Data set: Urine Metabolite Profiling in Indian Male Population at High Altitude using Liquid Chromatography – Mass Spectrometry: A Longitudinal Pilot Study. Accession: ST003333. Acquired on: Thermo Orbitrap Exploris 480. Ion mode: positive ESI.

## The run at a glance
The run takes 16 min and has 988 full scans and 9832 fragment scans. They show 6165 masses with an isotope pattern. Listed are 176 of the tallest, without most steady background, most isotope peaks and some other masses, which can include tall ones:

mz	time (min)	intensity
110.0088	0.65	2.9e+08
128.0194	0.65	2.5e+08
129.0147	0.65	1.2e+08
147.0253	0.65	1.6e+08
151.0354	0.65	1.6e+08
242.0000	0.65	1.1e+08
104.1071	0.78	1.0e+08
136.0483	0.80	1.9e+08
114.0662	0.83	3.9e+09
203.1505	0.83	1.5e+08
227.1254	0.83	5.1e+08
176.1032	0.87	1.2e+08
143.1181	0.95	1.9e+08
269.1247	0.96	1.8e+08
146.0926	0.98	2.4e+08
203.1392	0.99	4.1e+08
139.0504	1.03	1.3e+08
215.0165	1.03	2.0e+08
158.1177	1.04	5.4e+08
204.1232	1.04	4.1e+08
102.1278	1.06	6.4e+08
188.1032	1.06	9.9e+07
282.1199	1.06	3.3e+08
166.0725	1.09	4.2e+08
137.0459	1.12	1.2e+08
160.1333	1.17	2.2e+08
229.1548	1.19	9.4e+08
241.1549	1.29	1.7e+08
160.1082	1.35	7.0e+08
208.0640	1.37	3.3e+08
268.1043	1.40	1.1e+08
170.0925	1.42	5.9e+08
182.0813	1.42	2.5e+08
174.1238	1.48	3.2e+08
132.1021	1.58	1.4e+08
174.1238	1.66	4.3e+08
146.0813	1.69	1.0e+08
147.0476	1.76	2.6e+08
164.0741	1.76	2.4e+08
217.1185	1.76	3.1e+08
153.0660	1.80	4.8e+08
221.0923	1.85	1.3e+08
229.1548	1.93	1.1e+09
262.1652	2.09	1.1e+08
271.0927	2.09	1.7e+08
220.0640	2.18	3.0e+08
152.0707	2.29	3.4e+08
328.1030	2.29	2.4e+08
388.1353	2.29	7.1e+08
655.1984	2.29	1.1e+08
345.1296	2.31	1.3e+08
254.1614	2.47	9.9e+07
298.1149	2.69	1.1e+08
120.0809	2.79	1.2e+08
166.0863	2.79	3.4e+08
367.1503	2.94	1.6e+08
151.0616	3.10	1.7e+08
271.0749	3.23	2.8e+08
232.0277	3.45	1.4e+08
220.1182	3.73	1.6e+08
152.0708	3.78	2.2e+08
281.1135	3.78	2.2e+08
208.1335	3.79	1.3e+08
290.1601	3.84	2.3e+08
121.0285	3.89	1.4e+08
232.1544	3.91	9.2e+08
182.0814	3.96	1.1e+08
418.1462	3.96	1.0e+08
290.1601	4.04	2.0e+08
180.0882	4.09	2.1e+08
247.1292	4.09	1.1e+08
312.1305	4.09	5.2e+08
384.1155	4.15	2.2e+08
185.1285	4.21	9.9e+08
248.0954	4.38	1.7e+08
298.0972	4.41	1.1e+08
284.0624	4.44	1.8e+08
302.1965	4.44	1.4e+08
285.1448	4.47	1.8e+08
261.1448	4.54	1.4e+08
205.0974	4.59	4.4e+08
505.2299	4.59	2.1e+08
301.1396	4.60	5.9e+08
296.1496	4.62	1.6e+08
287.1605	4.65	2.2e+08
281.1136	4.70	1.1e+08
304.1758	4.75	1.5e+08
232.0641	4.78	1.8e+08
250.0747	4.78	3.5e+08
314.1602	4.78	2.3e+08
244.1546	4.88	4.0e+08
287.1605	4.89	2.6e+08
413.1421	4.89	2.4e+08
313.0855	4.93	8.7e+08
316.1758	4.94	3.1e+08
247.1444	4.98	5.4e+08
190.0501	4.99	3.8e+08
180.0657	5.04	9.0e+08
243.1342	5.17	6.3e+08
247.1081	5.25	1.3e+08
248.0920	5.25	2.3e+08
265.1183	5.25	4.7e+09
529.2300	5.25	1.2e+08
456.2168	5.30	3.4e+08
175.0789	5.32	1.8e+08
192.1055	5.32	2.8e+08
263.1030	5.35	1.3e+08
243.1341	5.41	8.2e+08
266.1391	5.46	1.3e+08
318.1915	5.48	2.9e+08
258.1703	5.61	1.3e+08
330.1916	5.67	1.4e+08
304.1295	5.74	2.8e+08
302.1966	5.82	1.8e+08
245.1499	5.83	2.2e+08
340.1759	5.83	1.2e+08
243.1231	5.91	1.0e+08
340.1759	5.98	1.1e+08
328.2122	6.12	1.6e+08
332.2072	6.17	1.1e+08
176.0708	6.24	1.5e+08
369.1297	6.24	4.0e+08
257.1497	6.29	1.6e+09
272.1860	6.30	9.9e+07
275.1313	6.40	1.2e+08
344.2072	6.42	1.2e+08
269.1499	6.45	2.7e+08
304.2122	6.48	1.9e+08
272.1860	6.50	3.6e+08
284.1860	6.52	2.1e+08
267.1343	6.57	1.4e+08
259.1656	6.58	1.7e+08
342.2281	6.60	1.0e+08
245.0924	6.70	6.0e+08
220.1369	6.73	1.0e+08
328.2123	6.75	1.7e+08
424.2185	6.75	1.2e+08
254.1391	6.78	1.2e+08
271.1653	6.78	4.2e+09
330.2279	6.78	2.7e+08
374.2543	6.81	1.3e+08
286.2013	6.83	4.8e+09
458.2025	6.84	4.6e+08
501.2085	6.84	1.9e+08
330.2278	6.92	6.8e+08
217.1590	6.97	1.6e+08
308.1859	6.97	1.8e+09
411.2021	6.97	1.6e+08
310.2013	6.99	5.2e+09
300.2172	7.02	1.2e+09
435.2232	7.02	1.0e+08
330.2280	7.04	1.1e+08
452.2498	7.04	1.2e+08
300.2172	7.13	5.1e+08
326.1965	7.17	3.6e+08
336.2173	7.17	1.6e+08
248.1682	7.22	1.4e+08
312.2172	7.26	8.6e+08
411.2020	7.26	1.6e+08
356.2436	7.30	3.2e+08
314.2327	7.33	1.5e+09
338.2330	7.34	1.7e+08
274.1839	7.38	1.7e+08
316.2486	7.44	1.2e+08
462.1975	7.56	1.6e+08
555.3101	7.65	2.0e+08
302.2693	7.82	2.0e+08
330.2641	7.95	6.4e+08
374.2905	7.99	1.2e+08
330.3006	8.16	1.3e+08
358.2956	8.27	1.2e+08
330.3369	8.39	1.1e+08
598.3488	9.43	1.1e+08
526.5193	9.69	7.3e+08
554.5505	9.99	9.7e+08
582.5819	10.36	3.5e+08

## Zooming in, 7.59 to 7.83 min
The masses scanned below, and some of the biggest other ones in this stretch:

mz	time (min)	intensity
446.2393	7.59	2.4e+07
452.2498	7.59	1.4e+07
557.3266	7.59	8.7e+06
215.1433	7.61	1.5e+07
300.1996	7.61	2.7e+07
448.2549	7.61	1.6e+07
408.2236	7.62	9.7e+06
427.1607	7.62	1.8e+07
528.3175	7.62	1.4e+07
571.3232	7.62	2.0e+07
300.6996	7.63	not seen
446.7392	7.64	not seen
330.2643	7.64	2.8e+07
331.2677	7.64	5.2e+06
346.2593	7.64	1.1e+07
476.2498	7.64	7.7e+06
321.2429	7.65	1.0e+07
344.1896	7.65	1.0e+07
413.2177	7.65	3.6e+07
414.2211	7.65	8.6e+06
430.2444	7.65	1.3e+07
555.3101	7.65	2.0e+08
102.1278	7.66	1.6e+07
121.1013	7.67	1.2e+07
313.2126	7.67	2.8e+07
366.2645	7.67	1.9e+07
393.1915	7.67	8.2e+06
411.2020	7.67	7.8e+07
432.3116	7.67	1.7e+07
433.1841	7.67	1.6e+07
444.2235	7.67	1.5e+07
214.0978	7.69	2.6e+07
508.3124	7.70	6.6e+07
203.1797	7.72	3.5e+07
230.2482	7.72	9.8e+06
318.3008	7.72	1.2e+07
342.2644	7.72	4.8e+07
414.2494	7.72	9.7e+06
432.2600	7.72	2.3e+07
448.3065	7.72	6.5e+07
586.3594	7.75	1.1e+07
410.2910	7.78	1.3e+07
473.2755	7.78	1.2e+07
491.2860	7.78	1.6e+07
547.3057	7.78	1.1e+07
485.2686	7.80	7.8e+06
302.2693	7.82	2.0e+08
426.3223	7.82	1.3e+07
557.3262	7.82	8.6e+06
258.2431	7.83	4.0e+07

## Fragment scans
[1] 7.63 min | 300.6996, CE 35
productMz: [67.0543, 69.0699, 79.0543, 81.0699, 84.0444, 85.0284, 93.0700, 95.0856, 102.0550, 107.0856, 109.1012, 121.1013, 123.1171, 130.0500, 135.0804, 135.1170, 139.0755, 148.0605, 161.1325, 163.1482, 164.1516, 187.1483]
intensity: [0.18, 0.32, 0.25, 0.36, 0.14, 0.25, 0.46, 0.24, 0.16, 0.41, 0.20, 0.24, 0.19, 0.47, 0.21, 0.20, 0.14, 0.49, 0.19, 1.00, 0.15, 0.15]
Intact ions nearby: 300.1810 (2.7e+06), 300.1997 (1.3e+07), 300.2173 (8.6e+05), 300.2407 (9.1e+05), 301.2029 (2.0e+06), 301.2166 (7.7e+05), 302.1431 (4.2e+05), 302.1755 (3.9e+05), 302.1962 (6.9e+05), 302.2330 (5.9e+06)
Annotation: Fragments with one fitting formula: 95.0856 C7H11+, 93.0700 C7H9+, 85.0284 C4H5O2+, 84.0444 C4H6NO+, 81.0699 C6H9+, 79.0543 C6H7+, 69.0699 C5H9+, 67.0543 C5H7+.

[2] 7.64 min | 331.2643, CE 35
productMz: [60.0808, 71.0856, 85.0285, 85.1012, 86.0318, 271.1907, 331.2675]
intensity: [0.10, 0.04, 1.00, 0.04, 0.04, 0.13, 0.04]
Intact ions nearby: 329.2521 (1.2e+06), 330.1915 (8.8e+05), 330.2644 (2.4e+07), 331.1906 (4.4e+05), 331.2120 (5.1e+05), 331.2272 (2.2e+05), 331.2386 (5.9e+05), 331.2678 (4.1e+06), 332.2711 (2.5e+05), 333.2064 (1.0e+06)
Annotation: Fragments with one fitting formula: 85.0285 C4H5O2+, 60.0808 C3H10N+. Often a marker: 85.0285 (the acylcarnitine marker); isomers are possible.

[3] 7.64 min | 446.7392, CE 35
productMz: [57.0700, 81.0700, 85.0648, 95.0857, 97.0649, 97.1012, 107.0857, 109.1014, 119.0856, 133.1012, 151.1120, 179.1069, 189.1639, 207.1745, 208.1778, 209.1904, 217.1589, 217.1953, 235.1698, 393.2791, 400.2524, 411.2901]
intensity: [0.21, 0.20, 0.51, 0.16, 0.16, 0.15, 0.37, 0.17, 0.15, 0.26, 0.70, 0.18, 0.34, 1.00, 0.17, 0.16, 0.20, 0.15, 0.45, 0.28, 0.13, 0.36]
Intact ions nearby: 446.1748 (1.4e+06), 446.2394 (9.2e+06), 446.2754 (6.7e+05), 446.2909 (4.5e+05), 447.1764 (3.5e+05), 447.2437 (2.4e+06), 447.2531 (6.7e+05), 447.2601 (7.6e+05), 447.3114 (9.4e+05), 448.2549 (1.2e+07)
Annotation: Fragments with one fitting formula: 151.1120 C10H15O+, 133.1012 C10H13+, 119.0856 C9H11+, 109.1014 C8H13+, 107.0857 C8H11+, 97.1012 C7H13+, 97.0649 C6H9O+, 95.0857 C7H11+, 85.0648 C5H9O+, 81.0700 C6H9+, 57.0700 C4H9+.

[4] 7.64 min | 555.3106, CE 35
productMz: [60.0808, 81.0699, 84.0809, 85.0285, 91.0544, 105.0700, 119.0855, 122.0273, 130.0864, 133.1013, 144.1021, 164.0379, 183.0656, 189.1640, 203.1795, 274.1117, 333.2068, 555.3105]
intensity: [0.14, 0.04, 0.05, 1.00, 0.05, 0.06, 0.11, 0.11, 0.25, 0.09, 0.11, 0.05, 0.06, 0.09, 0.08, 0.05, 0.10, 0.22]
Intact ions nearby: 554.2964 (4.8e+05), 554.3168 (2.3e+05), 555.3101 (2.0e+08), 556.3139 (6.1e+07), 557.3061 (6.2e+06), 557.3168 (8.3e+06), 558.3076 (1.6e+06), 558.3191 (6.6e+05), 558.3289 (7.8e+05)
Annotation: Ranked ion formulas (unconfirmed): C28H47N2O7S+, score 0.80. If C28H47N2O7S+: fragments: 333.2068 C20H29O4+, 274.1117 C12H20NO4S+, 203.1795 C15H23+, 189.1640 C14H21+, 183.0656 C9H11O4+, 164.0379 C5H10NO3S+, 144.1021 C7H14NO2+, 133.1013 C10H13+, 130.0864 C6H12NO2+, 122.0273 C3H8NO2S+, 119.0855 C9H11+, 105.0700 C8H9+, 91.0544 C7H7+, 85.0285 C4H5O2+, 84.0809 C5H10N+, 81.0699 C6H9+, 60.0808 C3H10N+.

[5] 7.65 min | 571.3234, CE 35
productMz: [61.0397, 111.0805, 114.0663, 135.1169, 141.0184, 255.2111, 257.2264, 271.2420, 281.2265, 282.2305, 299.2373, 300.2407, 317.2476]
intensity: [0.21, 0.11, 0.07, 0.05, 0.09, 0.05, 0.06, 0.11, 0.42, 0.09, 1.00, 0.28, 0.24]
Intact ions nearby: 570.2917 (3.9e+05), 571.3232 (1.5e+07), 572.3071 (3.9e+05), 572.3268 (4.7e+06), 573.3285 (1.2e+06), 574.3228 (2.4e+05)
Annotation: Ranked ion formulas (unconfirmed): C28H47N2O10+, score 0.72. The first would be C28H43NO10 as [M+NH4]+. If C28H47N2O10+: fragment formulas: 317.2476 C21H33O2+, 299.2373 C21H31O+, 281.2265 C21H29+, 271.2420 C20H31+, 257.2264 C19H29+, 255.2111 C19H27+, 141.0184 C6H5O4+, 135.1169 C10H15+, 111.0805 C7H11O+.

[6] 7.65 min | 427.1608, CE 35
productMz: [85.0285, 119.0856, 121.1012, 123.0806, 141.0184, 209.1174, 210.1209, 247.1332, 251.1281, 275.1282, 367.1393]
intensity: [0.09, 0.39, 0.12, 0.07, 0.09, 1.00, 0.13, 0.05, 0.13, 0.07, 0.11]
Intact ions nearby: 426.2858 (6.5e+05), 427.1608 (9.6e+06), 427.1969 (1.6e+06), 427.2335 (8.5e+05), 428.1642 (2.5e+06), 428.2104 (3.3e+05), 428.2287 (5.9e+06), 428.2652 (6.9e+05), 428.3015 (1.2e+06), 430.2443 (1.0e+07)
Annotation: Ion formula C20H27O10+; adduct and structure open. A better scan would help confirm this. Confidence 0.96.
Fragment ions:
367.1393 = C18H23O8+ loss of C2H4O2
275.1282 = C16H19O4+
251.1281 = C14H19O4+
247.1332 = C15H19O3+
209.1174 = C12H17O3+
141.0184 = C6H5O4+
123.0806 = C8H11O+
121.1012 = C9H13+
119.0856 = C9H11+
85.0285 = C4H5O2+

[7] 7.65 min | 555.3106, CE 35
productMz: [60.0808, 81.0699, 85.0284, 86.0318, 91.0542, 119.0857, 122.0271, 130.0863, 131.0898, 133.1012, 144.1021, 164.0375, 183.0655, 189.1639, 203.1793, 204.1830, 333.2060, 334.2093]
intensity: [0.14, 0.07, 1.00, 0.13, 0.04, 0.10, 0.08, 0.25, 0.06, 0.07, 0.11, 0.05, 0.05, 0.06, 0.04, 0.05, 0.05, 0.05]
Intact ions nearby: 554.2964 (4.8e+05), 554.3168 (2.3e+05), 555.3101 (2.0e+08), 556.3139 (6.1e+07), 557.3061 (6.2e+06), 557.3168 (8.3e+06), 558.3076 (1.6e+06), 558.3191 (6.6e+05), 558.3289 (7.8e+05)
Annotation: Ranked ion formulas (unconfirmed): C28H47N2O7S+, score 0.70. If C28H47N2O7S+: fragments: 333.2060 C20H29O4+, 203.1793 C15H23+, 189.1639 C14H21+, 183.0655 C9H11O4+, 164.0375 C5H10NO3S+, 144.1021 C7H14NO2+, 133.1012 C10H13+, 130.0863 C6H12NO2+, 122.0271 C3H8NO2S+, 119.0857 C9H11+, 91.0542 C7H7+, 85.0284 C4H5O2+, 81.0699 C6H9+, 60.0808 C3H10N+.

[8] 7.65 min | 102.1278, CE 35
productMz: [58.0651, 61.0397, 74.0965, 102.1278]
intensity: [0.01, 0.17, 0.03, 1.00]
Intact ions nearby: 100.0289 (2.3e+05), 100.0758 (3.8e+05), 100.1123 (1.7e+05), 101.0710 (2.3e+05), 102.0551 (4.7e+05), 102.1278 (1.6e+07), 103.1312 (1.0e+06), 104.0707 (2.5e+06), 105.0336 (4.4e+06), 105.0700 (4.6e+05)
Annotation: Ion formula C6H16N+; adduct and structure open.

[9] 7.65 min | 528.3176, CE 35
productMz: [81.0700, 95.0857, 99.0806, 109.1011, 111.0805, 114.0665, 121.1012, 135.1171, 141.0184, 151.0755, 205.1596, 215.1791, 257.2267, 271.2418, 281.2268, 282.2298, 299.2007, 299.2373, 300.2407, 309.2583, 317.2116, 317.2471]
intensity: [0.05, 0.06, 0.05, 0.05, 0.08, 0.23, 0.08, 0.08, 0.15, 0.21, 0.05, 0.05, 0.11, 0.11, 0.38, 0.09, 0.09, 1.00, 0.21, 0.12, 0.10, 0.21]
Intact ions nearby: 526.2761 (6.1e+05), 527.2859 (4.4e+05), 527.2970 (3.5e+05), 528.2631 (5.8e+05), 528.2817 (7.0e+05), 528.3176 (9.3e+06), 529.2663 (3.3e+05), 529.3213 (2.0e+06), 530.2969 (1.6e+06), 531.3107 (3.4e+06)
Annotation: Likely formula C27H42O9 ([M+NH4]+, ion C27H46NO9+). Confidence 0.90. Likely class: Steroids and steroid derivatives.
Fragment ions:
317.2471 = C21H33O2+
317.2116 = C20H29O3+
299.2373 = C21H31O+
281.2268 = C21H29+
271.2418 = C20H31+
257.2267 = C19H29+
215.1791 = C16H23+
205.1596 = C14H21O+
151.0755 = C9H11O2+
141.0184 = C6H5O4+
135.1171 = C10H15+
121.1012 = C9H13+
111.0805 = C7H11O+
109.1011 = C8H13+
99.0806 = C6H11O+
95.0857 = C7H11+
81.0700 = C6H9+
Chance of each structure for C27H42O9 [M+NH4]+:
17alpha-hydroxypregnanolone glucuronide, CC(=O)C1(O)CCC2C3CCC4CC(OC5OC(C(=O)O)C(O)C(O)C5O)CCC4(C)C3CCC21C, p=0.41
CC12CCC(OC3OC(C(=O)O)C(O)C(O)C3O)CC1CCC1C2CCC2(C)C(C(=O)CO)CCC12, p=0.03
CC12CCC(O)CC1CCC1C2CCC2(C)C(C(=O)COC3OC(C(=O)O)C(O)C(O)C3O)CCC12, p=0.03
other, p=0.53

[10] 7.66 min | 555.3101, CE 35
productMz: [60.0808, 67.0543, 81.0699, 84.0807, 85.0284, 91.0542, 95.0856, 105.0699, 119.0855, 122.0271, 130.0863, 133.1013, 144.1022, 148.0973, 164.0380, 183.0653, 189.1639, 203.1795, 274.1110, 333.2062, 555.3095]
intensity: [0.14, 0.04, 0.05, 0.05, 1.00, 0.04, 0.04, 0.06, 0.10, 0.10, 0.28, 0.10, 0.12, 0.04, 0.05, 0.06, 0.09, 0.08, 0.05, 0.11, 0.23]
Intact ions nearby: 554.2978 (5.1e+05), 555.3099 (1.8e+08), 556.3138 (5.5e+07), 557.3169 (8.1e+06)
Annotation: Ranked ion formulas (unconfirmed): C28H47N2O7S+, score 0.70. If C28H47N2O7S+: assigned product ions: 333.2062 C20H29O4+, 274.1110 C12H20NO4S+, 203.1795 C15H23+, 189.1639 C14H21+, 183.0653 C9H11O4+, 164.0380 C5H10NO3S+, 148.0973 C6H14NO3+, 144.1022 C7H14NO2+, 133.1013 C10H13+, 130.0863 C6H12NO2+, 122.0271 C3H8NO2S+, 119.0855 C9H11+, 105.0699 C8H9+, 95.0856 C7H11+, 91.0542 C7H7+, 85.0284 C4H5O2+, 84.0807 C5H10N+, 81.0699 C6H9+, 67.0543 C5H7+, 60.0808 C3H10N+.

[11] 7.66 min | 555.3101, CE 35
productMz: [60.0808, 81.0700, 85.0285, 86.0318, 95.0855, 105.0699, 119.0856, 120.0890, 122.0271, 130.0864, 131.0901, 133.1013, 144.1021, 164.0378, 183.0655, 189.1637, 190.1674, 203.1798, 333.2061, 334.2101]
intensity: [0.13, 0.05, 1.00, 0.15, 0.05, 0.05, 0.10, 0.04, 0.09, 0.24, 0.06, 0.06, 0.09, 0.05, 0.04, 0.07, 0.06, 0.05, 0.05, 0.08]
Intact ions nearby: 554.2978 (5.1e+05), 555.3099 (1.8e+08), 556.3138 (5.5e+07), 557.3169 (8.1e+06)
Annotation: Ranked ion formulas (unconfirmed): C28H47N2O7S+, score 0.54. If C28H47N2O7S+: assigned ions: 333.2061 C20H29O4+, 203.1798 C15H23+, 189.1637 C14H21+, 183.0655 C9H11O4+, 164.0378 C5H10NO3S+, 144.1021 C7H14NO2+, 133.1013 C10H13+, 130.0864 C6H12NO2+, 122.0271 C3H8NO2S+, 119.0856 C9H11+, 105.0699 C8H9+, 95.0855 C7H11+, 85.0285 C4H5O2+, 81.0700 C6H9+, 60.0808 C3H10N+.

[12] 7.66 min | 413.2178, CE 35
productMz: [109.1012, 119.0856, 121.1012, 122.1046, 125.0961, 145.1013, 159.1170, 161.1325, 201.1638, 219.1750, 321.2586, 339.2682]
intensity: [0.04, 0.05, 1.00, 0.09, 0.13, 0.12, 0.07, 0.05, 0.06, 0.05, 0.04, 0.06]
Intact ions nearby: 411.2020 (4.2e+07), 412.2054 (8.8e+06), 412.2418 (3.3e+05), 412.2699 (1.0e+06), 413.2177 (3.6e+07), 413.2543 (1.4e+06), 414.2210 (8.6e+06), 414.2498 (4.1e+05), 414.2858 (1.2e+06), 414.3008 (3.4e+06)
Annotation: Likely formula C21H32O8 ([M+H]+, ion C21H33O8+). Confidence 0.81.
Fragment ions:
219.1750 = C15H23O+
201.1638 = C15H21+
161.1325 = C12H17+
159.1170 = C12H15+
145.1013 = C11H13+
125.0961 = C8H13O+
121.1012 = C9H13+
119.0856 = C9H11+
109.1012 = C8H13+

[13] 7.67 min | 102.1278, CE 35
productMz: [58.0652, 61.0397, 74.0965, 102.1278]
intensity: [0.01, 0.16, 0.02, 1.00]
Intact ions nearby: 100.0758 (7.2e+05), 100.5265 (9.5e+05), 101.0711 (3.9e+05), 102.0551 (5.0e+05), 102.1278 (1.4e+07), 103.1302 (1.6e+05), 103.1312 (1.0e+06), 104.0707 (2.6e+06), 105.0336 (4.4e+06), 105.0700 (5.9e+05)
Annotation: Ion formula C6H16N+; adduct and structure open.

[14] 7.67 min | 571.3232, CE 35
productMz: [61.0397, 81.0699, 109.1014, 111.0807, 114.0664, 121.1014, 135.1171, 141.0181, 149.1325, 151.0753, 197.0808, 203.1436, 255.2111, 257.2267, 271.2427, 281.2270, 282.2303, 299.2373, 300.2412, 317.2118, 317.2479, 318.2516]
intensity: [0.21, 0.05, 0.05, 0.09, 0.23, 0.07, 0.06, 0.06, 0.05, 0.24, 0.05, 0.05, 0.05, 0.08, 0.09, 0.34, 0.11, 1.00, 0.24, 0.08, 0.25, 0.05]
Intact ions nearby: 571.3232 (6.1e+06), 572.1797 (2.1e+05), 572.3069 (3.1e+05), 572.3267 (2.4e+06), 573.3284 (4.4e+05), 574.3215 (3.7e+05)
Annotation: Ranked ion formulas (unconfirmed): C28H47N2O10+, score 0.53. The first would be C28H43NO10 as [M+NH4]+. If C28H47N2O10+: assigned product ions: 317.2479 C21H33O2+, 317.2118 C20H29O3+, 299.2373 C21H31O+, 281.2270 C21H29+, 271.2427 C20H31+, 257.2267 C19H29+, 255.2111 C19H27+, 203.1436 C14H19O+, 197.0808 C10H13O4+, 151.0753 C9H11O2+, 149.1325 C11H17+, 141.0181 C6H5O4+, 135.1171 C10H15+, 121.1014 C9H13+, 111.0807 C7H11O+, 109.1014 C8H13+, 81.0699 C6H9+.

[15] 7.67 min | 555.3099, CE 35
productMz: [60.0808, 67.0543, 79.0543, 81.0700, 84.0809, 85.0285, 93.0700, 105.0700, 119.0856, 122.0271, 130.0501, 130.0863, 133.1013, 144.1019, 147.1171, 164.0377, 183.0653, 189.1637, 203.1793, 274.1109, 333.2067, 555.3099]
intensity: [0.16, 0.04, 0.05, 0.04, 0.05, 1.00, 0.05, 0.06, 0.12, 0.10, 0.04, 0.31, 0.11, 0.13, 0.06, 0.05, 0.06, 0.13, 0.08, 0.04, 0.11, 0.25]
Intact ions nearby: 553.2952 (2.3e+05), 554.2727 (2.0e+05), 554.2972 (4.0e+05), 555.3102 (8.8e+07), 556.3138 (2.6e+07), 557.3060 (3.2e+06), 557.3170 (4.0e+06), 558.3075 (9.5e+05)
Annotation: Fragments with one fitting formula: 147.1171 C11H15+, 144.1019 C7H14NO2+, 133.1013 C10H13+, 130.0863 C6H12NO2+, 119.0856 C9H11+, 105.0700 C8H9+, 85.0285 C4H5O2+, 60.0808 C3H10N+. Often a marker: 85.0285 (the acylcarnitine marker); isomers are possible. Ranked ion formulas (unconfirmed): C28H47N2O7S+, score 0.34.

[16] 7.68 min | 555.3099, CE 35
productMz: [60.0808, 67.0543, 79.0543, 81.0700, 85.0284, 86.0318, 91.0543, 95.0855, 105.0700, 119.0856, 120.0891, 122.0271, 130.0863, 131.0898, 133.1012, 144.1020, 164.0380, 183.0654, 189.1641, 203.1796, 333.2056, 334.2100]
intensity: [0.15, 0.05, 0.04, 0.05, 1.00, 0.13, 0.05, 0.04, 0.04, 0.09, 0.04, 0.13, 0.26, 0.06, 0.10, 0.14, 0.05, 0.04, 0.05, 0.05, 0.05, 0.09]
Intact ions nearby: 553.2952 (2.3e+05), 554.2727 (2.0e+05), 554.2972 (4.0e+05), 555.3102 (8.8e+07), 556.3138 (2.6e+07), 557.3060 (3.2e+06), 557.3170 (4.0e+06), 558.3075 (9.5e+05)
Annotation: Fragments with one fitting formula: 144.1020 C7H14NO2+, 133.1012 C10H13+, 130.0863 C6H12NO2+, 119.0856 C9H11+, 85.0284 C4H5O2+, 60.0808 C3H10N+. Often a marker: 85.0284 (the acylcarnitine marker); isomers are possible. Ranked ion formulas (unconfirmed): C28H47N2O7S+, score 0.26.

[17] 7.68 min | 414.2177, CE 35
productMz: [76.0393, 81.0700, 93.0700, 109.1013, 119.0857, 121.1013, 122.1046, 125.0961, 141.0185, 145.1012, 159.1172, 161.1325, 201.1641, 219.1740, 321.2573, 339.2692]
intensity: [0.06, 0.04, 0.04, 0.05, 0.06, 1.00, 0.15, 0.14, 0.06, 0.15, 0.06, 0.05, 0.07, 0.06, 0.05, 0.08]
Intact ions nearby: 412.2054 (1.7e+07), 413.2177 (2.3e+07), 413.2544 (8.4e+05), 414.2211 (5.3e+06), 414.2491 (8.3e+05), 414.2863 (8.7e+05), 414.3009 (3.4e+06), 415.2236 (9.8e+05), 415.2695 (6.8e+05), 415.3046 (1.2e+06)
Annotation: Ranked ion formulas (unconfirmed): C17H38NO6P2+, score 0.53. The first would be C17H37NO6P2 as [M+H]+. If C17H38NO6P2+: assigned ions: 219.1740 C15H23O+, 201.1641 C15H21+, 161.1325 C12H17+, 159.1172 C12H15+, 145.1012 C11H13+, 125.0961 C8H13O+, 121.1013 C9H13+, 119.0857 C9H11+, 109.1013 C8H13+, 93.0700 C7H9+, 81.0700 C6H9+, 76.0393 C2H6NO2+. The spectrum may be mixed.

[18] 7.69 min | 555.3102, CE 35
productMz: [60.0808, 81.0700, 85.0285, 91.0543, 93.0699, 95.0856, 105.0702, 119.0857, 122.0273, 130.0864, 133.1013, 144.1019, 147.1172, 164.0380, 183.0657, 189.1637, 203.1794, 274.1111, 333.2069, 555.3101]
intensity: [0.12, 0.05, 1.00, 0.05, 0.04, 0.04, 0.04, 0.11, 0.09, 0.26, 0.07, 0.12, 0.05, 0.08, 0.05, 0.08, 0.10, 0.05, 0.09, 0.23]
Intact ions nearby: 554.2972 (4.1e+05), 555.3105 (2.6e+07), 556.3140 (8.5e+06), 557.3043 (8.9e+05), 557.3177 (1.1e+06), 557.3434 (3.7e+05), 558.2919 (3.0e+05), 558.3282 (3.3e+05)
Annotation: Ranked ion formulas (unconfirmed): C28H47N2O7S+, score 0.75. If C28H47N2O7S+: peaks explained: 333.2069 C20H29O4+, 274.1111 C12H20NO4S+, 203.1794 C15H23+, 189.1637 C14H21+, 183.0657 C9H11O4+, 164.0380 C5H10NO3S+, 147.1172 C11H15+, 144.1019 C7H14NO2+, 133.1013 C10H13+, 130.0864 C6H12NO2+, 122.0273 C3H8NO2S+, 119.0857 C9H11+, 105.0702 C8H9+, 95.0856 C7H11+, 93.0699 C7H9+, 91.0543 C7H7+, 85.0285 C4H5O2+, 81.0700 C6H9+, 60.0808 C3H10N+.

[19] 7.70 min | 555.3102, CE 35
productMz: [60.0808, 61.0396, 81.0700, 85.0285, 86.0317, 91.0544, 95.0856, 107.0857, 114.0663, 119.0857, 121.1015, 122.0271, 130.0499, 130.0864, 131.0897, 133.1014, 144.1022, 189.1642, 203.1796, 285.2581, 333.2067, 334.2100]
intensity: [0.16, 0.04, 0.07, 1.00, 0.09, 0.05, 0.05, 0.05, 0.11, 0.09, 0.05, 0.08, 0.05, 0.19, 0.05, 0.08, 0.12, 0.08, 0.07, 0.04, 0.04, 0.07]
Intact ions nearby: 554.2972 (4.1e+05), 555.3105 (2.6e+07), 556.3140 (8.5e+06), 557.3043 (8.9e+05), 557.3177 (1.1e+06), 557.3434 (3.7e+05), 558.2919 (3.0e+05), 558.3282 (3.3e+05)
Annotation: Ranked ion formulas (unconfirmed): C28H47N2O7S+, score 0.68. If C28H47N2O7S+: peaks explained: 333.2067 C20H29O4+, 285.2581 C21H33+, 203.1796 C15H23+, 189.1642 C14H21+, 144.1022 C7H14NO2+, 133.1014 C10H13+, 130.0864 C6H12NO2+, 130.0499 C5H8NO3+, 122.0271 C3H8NO2S+, 121.1015 C9H13+, 119.0857 C9H11+, 107.0857 C8H11+, 95.0856 C7H11+, 91.0544 C7H7+, 85.0285 C4H5O2+, 81.0700 C6H9+, 60.0808 C3H10N+.

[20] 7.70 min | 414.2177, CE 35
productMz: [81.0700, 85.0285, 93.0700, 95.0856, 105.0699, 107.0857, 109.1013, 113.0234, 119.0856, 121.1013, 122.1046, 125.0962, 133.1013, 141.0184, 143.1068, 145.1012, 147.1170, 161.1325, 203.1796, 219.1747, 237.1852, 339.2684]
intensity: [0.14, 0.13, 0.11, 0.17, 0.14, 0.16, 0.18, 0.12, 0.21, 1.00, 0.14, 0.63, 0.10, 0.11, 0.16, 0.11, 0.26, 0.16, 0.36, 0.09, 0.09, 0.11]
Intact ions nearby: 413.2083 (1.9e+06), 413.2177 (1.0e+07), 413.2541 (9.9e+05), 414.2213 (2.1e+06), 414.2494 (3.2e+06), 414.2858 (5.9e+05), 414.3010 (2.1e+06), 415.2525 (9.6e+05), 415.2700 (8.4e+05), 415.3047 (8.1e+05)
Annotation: Ranked ion formulas (unconfirmed): C17H38NO6P2+, score 0.54; C26H28N3O2+, score 0.10. The first would be C17H37NO6P2 as [M+H]+. If C17H38NO6P2+: assigned product ions: 237.1852 C15H25O2+, 219.1747 C15H23O+, 203.1796 C15H23+, 161.1325 C12H17+, 147.1170 C11H15+, 145.1012 C11H13+, 143.1068 C8H15O2+, 133.1013 C10H13+, 125.0962 C8H13O+, 121.1013 C9H13+, 119.0856 C9H11+, 113.0234 C5H5O3+, 109.1013 C8H13+, 107.0857 C8H11+, 105.0699 C8H9+, 95.0856 C7H11+, 93.0700 C7H9+, 85.0285 C4H5O2+, 81.0700 C6H9+. The spectrum may be mixed.

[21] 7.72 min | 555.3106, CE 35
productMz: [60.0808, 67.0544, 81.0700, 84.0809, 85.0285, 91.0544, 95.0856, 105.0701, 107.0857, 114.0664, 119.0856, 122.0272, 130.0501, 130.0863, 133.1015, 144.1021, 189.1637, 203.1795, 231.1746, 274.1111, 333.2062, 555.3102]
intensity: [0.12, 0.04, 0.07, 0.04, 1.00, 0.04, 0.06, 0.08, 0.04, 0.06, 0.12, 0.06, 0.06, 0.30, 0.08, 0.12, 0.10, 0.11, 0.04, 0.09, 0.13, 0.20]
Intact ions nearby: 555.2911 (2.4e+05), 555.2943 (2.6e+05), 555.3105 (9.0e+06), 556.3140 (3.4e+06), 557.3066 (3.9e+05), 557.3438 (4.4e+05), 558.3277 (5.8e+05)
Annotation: Ranked ion formulas (unconfirmed): C28H47N2O7S+, score 0.81. If C28H47N2O7S+: fragment formulas: 333.2062 C20H29O4+, 274.1111 C12H20NO4S+, 231.1746 C16H23O+, 203.1795 C15H23+, 189.1637 C14H21+, 144.1021 C7H14NO2+, 133.1015 C10H13+, 130.0863 C6H12NO2+, 130.0501 C5H8NO3+, 122.0272 C3H8NO2S+, 119.0856 C9H11+, 107.0857 C8H11+, 105.0701 C8H9+, 95.0856 C7H11+, 91.0544 C7H7+, 85.0285 C4H5O2+, 84.0809 C5H10N+, 81.0700 C6H9+, 67.0544 C5H7+, 60.0808 C3H10N+.

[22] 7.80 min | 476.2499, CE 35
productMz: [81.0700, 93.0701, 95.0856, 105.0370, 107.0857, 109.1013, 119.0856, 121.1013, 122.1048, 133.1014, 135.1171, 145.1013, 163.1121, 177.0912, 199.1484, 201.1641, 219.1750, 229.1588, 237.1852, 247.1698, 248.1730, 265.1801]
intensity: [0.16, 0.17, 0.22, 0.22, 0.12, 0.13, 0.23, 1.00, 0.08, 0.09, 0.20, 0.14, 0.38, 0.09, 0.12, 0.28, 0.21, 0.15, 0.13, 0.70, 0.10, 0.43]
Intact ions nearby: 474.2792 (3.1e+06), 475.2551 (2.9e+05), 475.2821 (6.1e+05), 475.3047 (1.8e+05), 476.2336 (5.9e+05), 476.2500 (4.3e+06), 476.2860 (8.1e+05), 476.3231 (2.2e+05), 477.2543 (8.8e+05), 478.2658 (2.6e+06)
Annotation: Likely formula C22H34O10 ([M+NH4]+, ion C22H38NO10+). Confidence 0.94.
Fragment ions:
265.1801 = C16H25O3+
247.1698 = C16H23O2+
237.1852 = C15H25O2+
229.1588 = C16H21O+
219.1750 = C15H23O+
201.1641 = C15H21+
199.1484 = C15H19+
177.0912 = C11H13O2+
163.1121 = C11H15O+
145.1013 = C11H13+
135.1171 = C10H15+
133.1014 = C10H13+
121.1013 = C9H13+
119.0856 = C9H11+
109.1013 = C8H13+
107.0857 = C8H11+
95.0856 = C7H11+
93.0701 = C7H9+
81.0700 = C6H9+

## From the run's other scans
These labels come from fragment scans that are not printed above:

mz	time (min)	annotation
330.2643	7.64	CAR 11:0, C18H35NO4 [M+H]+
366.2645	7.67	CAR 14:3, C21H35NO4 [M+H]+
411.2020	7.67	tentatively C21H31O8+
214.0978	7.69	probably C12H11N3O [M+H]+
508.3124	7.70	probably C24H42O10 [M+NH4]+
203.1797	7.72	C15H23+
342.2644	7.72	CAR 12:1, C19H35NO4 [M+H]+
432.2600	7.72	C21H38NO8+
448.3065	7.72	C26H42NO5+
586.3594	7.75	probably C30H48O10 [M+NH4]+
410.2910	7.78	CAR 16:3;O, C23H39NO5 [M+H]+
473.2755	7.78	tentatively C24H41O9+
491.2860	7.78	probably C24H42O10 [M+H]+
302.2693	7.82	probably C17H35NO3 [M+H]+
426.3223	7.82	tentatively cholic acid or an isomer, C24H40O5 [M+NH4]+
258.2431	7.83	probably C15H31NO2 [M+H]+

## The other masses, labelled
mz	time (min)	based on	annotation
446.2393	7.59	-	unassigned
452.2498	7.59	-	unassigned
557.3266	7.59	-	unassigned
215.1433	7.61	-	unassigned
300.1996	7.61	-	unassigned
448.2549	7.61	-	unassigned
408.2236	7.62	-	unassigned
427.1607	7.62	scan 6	probably C20H27O10+
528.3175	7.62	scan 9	probably C27H42O9 [M+NH4]+
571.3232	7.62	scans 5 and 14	unassigned
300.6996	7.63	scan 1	unassigned
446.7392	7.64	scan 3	unassigned
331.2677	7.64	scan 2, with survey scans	probably an isotope peak of 330.2643
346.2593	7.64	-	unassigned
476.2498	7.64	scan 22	probably C22H34O10 [M+NH4]+
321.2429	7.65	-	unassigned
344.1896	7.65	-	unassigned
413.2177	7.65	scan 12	probably C21H32O8 [M+H]+
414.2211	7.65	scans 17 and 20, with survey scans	probably an isotope peak of 413.2177
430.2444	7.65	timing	probably [M+NH4]+ of the molecule that gives 413.2177 (C21H32O8)
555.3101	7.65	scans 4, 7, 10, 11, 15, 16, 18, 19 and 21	unassigned
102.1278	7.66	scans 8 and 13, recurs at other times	probably C6H16N+ (perhaps background, or a peak's tail)
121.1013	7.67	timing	probably an in-source fragment of the molecule that gives 413.2177 (C21H32O8)
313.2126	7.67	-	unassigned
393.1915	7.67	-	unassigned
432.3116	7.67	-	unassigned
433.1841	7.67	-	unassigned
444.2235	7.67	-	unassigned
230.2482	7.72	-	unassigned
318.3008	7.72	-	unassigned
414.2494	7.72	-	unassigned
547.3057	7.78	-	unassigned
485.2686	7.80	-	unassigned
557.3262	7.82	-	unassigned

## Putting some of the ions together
- At 7.65 min, 3 masses probably come from one molecule, C21H32O8: 413.2177 [M+H]+, 430.2444 [M+NH4]+ and 121.1013 fragment.